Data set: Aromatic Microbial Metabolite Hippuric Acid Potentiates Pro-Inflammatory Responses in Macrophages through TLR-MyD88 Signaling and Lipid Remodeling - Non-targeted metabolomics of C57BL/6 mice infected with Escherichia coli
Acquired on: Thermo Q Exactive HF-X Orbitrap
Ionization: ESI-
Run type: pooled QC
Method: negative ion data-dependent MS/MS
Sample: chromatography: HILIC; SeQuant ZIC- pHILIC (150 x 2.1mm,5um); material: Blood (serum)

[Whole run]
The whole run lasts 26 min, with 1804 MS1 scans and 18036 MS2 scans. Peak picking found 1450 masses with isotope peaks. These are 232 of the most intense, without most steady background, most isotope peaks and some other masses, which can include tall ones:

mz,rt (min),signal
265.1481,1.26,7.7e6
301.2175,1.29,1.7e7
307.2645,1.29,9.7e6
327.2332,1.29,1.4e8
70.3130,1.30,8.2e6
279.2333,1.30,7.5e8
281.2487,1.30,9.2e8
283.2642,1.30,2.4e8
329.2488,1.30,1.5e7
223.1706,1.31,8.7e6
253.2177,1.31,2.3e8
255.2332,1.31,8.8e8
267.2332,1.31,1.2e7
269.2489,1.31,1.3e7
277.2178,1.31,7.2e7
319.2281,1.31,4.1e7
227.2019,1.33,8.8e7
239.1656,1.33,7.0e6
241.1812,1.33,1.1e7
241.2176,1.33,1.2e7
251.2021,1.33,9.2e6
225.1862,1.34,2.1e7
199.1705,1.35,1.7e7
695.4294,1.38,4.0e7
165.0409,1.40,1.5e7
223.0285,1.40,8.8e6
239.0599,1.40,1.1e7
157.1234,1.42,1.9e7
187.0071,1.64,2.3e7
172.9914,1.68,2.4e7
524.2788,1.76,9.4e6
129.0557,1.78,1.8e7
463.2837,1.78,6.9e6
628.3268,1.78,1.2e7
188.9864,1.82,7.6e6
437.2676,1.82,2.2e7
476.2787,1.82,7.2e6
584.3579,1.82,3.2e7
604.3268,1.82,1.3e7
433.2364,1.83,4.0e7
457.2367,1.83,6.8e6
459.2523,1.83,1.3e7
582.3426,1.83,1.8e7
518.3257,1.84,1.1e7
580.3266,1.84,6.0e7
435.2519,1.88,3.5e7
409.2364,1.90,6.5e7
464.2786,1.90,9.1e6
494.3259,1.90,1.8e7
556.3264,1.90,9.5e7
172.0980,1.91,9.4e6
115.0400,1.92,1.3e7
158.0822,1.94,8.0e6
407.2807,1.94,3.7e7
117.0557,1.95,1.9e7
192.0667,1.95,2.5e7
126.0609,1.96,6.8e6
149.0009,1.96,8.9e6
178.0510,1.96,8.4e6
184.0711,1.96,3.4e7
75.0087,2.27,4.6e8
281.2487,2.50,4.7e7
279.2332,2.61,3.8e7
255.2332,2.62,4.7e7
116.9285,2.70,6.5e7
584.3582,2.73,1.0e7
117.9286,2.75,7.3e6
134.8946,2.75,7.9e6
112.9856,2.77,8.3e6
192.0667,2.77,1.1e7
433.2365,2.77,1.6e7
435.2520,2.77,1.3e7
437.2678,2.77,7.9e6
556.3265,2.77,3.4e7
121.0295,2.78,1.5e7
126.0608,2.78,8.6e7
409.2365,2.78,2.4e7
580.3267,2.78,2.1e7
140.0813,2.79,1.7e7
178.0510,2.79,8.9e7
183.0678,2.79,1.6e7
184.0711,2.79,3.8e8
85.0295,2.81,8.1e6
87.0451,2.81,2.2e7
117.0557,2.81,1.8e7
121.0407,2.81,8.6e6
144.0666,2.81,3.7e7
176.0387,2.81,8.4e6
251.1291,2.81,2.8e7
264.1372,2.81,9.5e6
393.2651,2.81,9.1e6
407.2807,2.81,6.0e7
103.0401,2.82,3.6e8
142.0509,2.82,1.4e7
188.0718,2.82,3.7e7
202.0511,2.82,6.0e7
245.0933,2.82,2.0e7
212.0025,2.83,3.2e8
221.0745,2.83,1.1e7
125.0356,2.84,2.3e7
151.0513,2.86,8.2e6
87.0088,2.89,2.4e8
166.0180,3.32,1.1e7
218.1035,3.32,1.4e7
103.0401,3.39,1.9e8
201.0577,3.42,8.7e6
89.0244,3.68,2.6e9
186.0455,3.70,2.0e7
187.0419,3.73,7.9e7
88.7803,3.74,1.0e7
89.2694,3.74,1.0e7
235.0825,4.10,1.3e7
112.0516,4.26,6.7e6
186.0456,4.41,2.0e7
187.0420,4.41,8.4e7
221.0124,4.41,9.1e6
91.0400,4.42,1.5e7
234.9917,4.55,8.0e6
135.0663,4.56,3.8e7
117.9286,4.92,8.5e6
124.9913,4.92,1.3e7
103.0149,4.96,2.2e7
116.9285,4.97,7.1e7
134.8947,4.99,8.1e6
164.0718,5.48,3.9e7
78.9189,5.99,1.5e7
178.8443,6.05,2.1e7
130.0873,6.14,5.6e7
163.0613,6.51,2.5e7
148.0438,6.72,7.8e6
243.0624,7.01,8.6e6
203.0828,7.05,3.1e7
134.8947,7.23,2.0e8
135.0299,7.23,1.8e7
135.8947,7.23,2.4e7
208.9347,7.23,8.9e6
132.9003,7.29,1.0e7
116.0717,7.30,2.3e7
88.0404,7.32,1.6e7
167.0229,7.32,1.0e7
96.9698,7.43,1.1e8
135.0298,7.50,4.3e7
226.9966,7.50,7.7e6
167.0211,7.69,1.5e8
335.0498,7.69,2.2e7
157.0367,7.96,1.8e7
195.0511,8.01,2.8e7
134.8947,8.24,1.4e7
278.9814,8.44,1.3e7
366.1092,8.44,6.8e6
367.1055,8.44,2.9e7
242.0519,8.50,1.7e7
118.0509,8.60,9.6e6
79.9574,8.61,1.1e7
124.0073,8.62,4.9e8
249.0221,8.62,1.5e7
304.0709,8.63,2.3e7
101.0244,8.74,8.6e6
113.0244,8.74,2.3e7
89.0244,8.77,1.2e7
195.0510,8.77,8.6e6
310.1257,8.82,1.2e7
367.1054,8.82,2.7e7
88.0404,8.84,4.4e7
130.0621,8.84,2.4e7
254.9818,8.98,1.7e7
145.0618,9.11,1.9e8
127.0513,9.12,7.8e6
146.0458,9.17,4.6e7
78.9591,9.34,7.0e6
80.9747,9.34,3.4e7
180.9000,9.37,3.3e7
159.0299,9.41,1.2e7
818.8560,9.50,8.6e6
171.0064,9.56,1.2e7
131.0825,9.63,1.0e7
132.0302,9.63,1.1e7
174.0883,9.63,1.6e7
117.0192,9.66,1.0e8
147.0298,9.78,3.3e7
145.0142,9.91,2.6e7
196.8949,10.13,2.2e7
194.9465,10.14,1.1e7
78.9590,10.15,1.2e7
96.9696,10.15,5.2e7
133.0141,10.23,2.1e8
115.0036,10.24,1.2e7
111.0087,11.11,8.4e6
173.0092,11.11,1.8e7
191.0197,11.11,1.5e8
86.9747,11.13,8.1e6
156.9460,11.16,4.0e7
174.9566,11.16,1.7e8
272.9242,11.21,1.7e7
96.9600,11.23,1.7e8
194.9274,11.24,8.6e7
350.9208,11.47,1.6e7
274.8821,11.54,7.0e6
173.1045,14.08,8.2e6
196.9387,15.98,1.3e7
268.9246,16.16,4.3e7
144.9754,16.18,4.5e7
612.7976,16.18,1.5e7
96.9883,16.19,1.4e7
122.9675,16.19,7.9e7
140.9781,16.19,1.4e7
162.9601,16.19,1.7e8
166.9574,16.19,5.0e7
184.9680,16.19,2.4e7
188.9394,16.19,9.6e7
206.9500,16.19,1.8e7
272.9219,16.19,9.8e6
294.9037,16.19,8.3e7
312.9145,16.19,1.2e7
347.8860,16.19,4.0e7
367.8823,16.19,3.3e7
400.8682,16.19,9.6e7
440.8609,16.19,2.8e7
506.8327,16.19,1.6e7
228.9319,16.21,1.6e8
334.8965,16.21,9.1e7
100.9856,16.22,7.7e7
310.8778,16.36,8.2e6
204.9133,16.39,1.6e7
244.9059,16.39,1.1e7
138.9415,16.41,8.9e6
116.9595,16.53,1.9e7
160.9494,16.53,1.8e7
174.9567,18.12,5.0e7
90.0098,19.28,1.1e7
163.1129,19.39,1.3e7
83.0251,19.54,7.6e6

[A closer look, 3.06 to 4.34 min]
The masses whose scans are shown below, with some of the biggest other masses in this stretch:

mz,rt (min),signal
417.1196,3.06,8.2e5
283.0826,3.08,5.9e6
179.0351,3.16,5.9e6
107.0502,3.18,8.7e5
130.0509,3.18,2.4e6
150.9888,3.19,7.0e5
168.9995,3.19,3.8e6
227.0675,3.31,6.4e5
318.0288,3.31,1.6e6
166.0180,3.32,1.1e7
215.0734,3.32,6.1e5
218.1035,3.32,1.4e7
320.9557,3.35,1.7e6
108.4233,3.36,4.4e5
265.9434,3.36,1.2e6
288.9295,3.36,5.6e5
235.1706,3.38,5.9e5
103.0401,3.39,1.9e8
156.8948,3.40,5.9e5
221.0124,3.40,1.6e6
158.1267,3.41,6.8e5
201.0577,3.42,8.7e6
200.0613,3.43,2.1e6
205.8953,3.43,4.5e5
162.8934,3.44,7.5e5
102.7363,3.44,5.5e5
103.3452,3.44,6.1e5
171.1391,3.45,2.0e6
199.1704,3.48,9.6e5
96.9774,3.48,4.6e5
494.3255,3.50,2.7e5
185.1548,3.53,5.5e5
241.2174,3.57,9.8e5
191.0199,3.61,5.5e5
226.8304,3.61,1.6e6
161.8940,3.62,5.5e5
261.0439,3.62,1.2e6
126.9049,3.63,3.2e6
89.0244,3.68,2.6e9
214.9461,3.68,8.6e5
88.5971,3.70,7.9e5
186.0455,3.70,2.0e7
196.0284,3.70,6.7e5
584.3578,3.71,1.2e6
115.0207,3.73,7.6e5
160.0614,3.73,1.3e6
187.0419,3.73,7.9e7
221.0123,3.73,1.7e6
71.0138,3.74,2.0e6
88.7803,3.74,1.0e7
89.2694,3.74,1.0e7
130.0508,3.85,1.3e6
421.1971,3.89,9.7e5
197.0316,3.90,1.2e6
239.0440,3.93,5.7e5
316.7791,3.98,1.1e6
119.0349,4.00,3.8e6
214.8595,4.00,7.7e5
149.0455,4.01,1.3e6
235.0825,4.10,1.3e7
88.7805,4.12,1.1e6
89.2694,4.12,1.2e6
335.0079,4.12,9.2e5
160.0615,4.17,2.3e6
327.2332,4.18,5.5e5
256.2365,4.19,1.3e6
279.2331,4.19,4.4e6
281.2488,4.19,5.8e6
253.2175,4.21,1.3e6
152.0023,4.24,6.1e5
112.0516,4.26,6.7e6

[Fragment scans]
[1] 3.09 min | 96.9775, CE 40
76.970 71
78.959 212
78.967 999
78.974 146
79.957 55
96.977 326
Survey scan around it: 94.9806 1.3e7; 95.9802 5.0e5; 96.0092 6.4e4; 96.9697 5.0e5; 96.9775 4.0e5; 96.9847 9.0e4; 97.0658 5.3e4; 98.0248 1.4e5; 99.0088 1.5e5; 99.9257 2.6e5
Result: Likely inorganic or metal-containing ion. Confidence 0.80. The spectrum may be mixed.

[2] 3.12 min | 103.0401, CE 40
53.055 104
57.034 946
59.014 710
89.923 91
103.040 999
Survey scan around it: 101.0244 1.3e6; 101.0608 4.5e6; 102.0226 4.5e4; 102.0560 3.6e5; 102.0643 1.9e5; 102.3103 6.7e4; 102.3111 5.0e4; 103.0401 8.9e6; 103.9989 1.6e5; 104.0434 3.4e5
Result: Composition C4H7O3-; not identified further. Confidence 1.00.
Peak formulas, by exact mass:
- 57.034 C3H5O- (CH2O2 lost)
- 59.014 C2H3O2- (C2H4O lost)
- 103.040 C4H7O3- (precursor)

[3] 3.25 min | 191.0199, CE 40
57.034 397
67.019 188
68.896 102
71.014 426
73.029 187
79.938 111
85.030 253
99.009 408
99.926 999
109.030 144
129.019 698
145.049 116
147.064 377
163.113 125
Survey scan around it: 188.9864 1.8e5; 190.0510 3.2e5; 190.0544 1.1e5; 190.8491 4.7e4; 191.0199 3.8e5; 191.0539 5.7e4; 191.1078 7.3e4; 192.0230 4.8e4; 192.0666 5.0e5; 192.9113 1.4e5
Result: C6H7O7-; most likely C6H8O7 as [M-H]-. No structure assigned. Confidence 0.97.
Peak formulas, by exact mass:
- 57.034 C3H5O-
- 67.019 C4H3O-
- 71.014 C3H3O2-
- 73.029 C3H5O2-
- 85.030 C4H5O2-
- 99.009 C4H3O3- (C2H4O4 lost)
- 129.019 C5H5O4- (CH2O3 lost)

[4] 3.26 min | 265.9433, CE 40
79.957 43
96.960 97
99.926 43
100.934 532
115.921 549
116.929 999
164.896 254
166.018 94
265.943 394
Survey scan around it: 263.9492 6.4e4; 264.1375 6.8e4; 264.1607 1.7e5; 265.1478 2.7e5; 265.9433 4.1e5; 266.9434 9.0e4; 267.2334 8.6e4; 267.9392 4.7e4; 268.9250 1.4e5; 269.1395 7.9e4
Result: Likely inorganic or metal-containing ion. Confidence 0.80.

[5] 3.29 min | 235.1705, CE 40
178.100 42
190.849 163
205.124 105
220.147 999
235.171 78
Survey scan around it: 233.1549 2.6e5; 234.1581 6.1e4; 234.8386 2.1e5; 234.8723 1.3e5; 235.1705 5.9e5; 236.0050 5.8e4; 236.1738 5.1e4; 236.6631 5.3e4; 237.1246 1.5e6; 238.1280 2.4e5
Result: C15H23O2-; most likely C15H24O2 as [M-H]-. No structure assigned. Confidence 1.00. Likely class: Phenols.
Peak formulas, by exact mass:
- 205.124 C13H17O2- (C2H6 lost)
- 220.147 C14H20O2-•
- 235.171 C15H23O2- (precursor)
Chance of each structure for C15H24O2 [M-H]-:
- 0.31 2,6-di-tert-butyl-4-methoxyphenol, COc1cc(C(C)(C)C)c(O)c(C(C)(C)C)c1
- 0.16 2,5-Di-tert-butyl-4-methoxyphenol, COc1cc(C(C)(C)C)c(O)cc1C(C)(C)C
- 0.53 none of these

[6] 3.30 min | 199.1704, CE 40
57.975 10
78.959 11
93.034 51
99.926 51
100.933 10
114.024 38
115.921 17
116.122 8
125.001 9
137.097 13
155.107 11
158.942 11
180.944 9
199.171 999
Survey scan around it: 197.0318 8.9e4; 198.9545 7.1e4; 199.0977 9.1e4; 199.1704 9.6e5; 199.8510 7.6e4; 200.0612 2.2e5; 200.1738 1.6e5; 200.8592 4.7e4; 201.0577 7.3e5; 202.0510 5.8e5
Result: Ion formula probably C12H23O2-.

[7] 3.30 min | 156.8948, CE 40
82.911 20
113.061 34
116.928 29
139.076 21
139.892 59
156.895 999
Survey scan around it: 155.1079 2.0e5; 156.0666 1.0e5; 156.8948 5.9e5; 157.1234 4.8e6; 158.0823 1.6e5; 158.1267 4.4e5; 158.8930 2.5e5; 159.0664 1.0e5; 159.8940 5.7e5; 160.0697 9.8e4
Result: Likely inorganic or metal-containing ion. Confidence 0.65. The spectrum may be mixed.

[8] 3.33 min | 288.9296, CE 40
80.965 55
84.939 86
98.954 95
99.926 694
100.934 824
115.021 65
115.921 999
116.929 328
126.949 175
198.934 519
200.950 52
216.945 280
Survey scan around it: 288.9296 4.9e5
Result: Likely inorganic or metal-containing ion. Confidence 0.80.

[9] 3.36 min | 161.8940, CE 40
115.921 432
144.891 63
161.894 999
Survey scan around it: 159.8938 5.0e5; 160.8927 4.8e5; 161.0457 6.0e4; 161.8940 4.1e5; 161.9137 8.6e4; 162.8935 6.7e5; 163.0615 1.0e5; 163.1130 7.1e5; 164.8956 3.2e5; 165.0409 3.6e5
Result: Likely inorganic or metal-containing ion. Confidence 0.80.

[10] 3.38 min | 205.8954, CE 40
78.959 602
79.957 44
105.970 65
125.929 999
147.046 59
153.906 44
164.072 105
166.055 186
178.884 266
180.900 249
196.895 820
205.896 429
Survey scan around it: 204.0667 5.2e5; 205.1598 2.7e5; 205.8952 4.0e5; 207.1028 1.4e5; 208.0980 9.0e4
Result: Likely inorganic or metal-containing ion. Confidence 0.80.

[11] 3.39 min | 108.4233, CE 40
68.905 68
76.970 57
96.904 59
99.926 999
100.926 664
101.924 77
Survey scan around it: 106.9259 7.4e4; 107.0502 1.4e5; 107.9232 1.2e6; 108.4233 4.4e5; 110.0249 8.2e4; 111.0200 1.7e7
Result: Likely inorganic or metal-containing ion. Confidence 0.80.

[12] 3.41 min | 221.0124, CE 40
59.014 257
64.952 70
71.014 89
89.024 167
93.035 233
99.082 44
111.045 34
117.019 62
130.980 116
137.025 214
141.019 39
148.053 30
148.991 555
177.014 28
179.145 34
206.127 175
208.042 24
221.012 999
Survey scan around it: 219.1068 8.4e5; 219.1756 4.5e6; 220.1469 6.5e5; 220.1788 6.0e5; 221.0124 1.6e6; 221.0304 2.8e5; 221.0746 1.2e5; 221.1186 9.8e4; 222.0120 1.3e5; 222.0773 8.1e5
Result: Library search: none. Tentative formulas, best first: C7H9O6S- 0.72; C10H6ClN2O2- 0.26. The first would be C7H10O6S as [M-H]-. Assuming C7H9O6S-: assigned product ions: 148.991 C4H5O4S-, 141.019 C6H5O4-, 137.025 C7H5O3-, 130.980 C4H3O3S-, 117.019 C4H5O4-, 111.045 C6H7O2-, 93.035 C6H5O-, 89.024 C3H5O3-, 71.014 C3H3O2-, 59.014 C2H3O2-.

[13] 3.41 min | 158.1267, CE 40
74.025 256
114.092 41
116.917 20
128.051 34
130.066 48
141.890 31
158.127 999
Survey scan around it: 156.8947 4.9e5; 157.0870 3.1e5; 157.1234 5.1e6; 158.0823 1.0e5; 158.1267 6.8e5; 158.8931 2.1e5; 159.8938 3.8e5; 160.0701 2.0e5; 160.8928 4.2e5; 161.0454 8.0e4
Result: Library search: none. Formula: undetermined.

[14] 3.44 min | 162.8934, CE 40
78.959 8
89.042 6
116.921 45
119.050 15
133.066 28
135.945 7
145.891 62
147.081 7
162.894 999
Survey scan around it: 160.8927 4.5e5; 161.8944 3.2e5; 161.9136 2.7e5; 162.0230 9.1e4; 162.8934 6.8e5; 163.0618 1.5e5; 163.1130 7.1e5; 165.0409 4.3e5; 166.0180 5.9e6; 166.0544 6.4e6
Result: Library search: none. Formula: undetermined. The spectrum may be mixed.

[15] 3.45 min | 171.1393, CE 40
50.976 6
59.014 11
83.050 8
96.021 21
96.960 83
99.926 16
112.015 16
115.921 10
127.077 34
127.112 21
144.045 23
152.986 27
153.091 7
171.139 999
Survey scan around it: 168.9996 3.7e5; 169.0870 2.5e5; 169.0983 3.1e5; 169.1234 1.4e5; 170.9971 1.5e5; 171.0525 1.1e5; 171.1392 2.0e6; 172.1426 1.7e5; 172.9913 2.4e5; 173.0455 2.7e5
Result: C10H19O2-; most likely C10H20O2 as [M-H]-. No structure assigned.

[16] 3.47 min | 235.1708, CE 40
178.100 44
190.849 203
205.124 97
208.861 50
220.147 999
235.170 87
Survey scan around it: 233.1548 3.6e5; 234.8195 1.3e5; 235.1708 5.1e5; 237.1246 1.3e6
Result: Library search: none. Tentative formulas, best first: C15H23O2- 0.75. The first would be C15H24O2 as [M-H]-.

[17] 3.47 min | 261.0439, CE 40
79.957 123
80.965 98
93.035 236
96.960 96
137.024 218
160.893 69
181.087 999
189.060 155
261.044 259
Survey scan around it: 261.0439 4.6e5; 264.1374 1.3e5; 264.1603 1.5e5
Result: Ion formula probably C10H13O6S-. Confidence 0.89.
Peak formulas, by exact mass:
- 80.965 HO3S-
- 93.035 C6H5O-
- 96.960 HO4S-
- 137.024 C7H5O3-
- 181.087 C10H13O3- (SO3 lost)
- 189.060 C8H13O3S- (C2O3 lost)
- 261.044 C10H13O6S- (precursor)

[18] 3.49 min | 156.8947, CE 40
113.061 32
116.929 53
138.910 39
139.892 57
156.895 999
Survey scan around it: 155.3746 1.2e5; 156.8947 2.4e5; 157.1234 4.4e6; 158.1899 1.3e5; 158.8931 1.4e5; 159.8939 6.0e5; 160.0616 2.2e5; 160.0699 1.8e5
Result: Likely inorganic or metal-containing ion. Confidence 0.80. The spectrum may be mixed.

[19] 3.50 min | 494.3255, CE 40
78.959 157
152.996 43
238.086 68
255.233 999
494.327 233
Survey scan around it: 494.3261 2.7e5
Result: C24H49NO7P-; most likely C24H50NO7P as [M-H]-. No structure assigned. Confidence 0.99. Likely class: Glycerophospholipids.
Peak formulas, by exact mass:
- 78.959 O3P-
- 152.996 C3H6O5P-
- 238.086 C8H17NO5P-
- 255.233 C16H31O2-
- 494.327 C24H49NO7P- (precursor)

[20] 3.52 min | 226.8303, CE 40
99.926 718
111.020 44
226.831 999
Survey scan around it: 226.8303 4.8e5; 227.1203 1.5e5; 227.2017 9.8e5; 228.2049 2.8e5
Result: Likely inorganic or metal-containing ion. Confidence 0.80. The spectrum may be mixed.

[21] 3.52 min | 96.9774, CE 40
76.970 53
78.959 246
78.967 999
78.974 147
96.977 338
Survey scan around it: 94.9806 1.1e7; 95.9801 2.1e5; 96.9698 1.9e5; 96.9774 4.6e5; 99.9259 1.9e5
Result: Likely inorganic or metal-containing ion. Confidence 0.80.

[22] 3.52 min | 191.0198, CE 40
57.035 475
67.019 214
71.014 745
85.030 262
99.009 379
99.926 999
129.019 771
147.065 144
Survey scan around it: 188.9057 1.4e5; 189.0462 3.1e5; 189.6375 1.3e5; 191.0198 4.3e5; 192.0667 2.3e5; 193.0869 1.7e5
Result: C6H7O7-; most likely C6H8O7 as [M-H]-. No structure assigned. Confidence 1.00.
Peak formulas, by exact mass:
- 57.035 C3H5O-
- 67.019 C4H3O-
- 71.014 C3H3O2-
- 85.030 C4H5O2-
- 99.009 C4H3O3- (C2H4O4 lost)
- 129.019 C5H5O4- (CH2O3 lost)

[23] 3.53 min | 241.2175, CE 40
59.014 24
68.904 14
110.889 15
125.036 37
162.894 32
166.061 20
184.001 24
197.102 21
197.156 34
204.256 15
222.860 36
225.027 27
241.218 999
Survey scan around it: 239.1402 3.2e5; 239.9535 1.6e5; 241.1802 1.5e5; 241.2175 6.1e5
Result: C15H29O2-; most likely C15H30O2 as [M-H]-. No structure assigned.

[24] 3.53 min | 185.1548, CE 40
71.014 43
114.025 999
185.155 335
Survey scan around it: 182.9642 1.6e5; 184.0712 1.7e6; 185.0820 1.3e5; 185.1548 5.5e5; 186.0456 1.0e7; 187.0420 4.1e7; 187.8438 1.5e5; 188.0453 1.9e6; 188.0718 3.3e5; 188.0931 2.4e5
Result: Composition C11H21O2-; not identified further. Some main peaks are unassigned, so the spectrum may be mixed.

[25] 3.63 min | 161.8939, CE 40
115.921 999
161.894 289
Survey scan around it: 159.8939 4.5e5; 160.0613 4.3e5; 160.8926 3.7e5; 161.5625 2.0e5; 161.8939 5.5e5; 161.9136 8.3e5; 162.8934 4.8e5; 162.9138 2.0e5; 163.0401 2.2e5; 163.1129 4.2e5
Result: Likely inorganic or metal-containing ion. Confidence 0.80. The spectrum may be mixed.

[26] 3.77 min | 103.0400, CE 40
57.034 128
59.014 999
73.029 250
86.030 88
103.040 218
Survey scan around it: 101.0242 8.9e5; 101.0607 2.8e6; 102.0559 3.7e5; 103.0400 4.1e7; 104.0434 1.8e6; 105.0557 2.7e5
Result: Composition C4H7O3-; not identified further. Confidence 1.00.
Peak formulas, by exact mass:
- 57.034 C3H5O- (CH2O2 lost)
- 59.014 C2H3O2- (C2H4O lost)
- 73.029 C3H5O2- (CH2O lost)
- 103.040 C4H7O3- (precursor)

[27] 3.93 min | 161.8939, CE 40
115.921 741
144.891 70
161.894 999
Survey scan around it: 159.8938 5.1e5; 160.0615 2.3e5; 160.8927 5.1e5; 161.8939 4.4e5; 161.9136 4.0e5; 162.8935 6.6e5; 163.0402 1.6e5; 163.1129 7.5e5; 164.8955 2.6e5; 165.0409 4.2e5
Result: Likely inorganic or metal-containing ion. Confidence 0.80.

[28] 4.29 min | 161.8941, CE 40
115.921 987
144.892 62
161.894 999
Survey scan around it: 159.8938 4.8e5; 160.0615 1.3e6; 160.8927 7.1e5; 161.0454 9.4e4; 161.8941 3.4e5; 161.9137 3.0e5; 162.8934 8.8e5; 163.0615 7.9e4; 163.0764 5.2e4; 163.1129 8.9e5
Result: Likely inorganic or metal-containing ion. Confidence 0.80.

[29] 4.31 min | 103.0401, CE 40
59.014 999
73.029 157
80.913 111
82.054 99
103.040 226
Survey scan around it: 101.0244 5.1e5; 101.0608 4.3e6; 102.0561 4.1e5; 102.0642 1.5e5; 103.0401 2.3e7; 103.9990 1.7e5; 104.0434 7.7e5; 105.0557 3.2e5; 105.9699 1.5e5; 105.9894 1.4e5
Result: Composition C4H7O3-; not identified further. Confidence 0.99.
Peak formulas, by exact mass:
- 59.014 C2H3O2- (C2H4O lost)
- 73.029 C3H5O2- (CH2O lost)
- 103.040 C4H7O3- (precursor)

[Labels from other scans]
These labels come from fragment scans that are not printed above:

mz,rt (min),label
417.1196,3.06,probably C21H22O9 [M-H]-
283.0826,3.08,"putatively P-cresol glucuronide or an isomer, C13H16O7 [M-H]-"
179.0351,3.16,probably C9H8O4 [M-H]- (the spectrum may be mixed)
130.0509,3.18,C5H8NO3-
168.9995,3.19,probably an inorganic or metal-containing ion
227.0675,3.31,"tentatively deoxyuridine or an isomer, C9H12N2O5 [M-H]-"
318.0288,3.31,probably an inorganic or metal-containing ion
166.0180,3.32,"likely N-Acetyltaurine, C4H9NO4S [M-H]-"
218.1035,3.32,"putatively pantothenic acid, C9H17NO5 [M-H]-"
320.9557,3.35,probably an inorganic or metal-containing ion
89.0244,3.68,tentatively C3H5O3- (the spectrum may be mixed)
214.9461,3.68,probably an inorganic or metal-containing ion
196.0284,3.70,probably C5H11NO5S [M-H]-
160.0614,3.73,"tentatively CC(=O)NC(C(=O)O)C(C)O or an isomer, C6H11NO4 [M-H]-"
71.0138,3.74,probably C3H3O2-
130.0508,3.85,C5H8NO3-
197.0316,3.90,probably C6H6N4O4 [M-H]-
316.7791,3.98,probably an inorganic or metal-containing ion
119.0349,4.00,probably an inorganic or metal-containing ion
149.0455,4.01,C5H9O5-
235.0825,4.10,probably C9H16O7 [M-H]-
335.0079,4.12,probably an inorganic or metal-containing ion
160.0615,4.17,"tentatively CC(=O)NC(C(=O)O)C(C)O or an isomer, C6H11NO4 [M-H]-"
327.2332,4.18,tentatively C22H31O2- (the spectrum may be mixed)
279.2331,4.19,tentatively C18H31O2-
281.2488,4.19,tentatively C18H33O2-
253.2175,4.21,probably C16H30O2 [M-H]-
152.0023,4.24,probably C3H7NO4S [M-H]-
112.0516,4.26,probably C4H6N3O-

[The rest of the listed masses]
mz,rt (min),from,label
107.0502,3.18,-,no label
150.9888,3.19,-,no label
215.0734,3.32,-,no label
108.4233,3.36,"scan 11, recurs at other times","probably an inorganic or metal-containing ion (perhaps background, or a peak's tail)"
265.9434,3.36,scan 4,probably an inorganic or metal-containing ion
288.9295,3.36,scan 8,probably an inorganic or metal-containing ion
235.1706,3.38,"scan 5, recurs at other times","probably C15H24O2 [M-H]- (perhaps background, or a peak's tail)"
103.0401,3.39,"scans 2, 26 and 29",C4H7O3-
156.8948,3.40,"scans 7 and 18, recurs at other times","probably an inorganic or metal-containing ion (perhaps background, or a peak's tail)"
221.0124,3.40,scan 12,no label
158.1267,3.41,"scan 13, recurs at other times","no label (perhaps background, or a peak's tail)"
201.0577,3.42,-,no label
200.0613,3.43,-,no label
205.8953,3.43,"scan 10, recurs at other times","probably an inorganic or metal-containing ion (perhaps background, or a peak's tail)"
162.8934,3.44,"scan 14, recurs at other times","no label (perhaps background, or a peak's tail)"
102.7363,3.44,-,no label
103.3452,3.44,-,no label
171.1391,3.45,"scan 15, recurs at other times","probably C10H20O2 [M-H]- (perhaps background, or a peak's tail)"
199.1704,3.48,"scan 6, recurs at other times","tentatively C12H23O2- (perhaps background, or a peak's tail)"
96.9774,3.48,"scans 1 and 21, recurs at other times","probably an inorganic or metal-containing ion (perhaps background, or a peak's tail)"
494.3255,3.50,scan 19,probably C24H50NO7P [M-H]-
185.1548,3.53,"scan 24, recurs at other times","probably C11H21O2- (the spectrum may be mixed) (perhaps background, or a peak's tail)"
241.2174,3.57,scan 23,probably C15H30O2 [M-H]-
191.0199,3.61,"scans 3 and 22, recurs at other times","probably C6H8O7 [M-H]- (perhaps background, or a peak's tail)"
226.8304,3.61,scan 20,probably an inorganic or metal-containing ion
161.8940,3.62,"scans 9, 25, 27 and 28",probably an inorganic or metal-containing ion
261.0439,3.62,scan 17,tentatively C10H13O6S-
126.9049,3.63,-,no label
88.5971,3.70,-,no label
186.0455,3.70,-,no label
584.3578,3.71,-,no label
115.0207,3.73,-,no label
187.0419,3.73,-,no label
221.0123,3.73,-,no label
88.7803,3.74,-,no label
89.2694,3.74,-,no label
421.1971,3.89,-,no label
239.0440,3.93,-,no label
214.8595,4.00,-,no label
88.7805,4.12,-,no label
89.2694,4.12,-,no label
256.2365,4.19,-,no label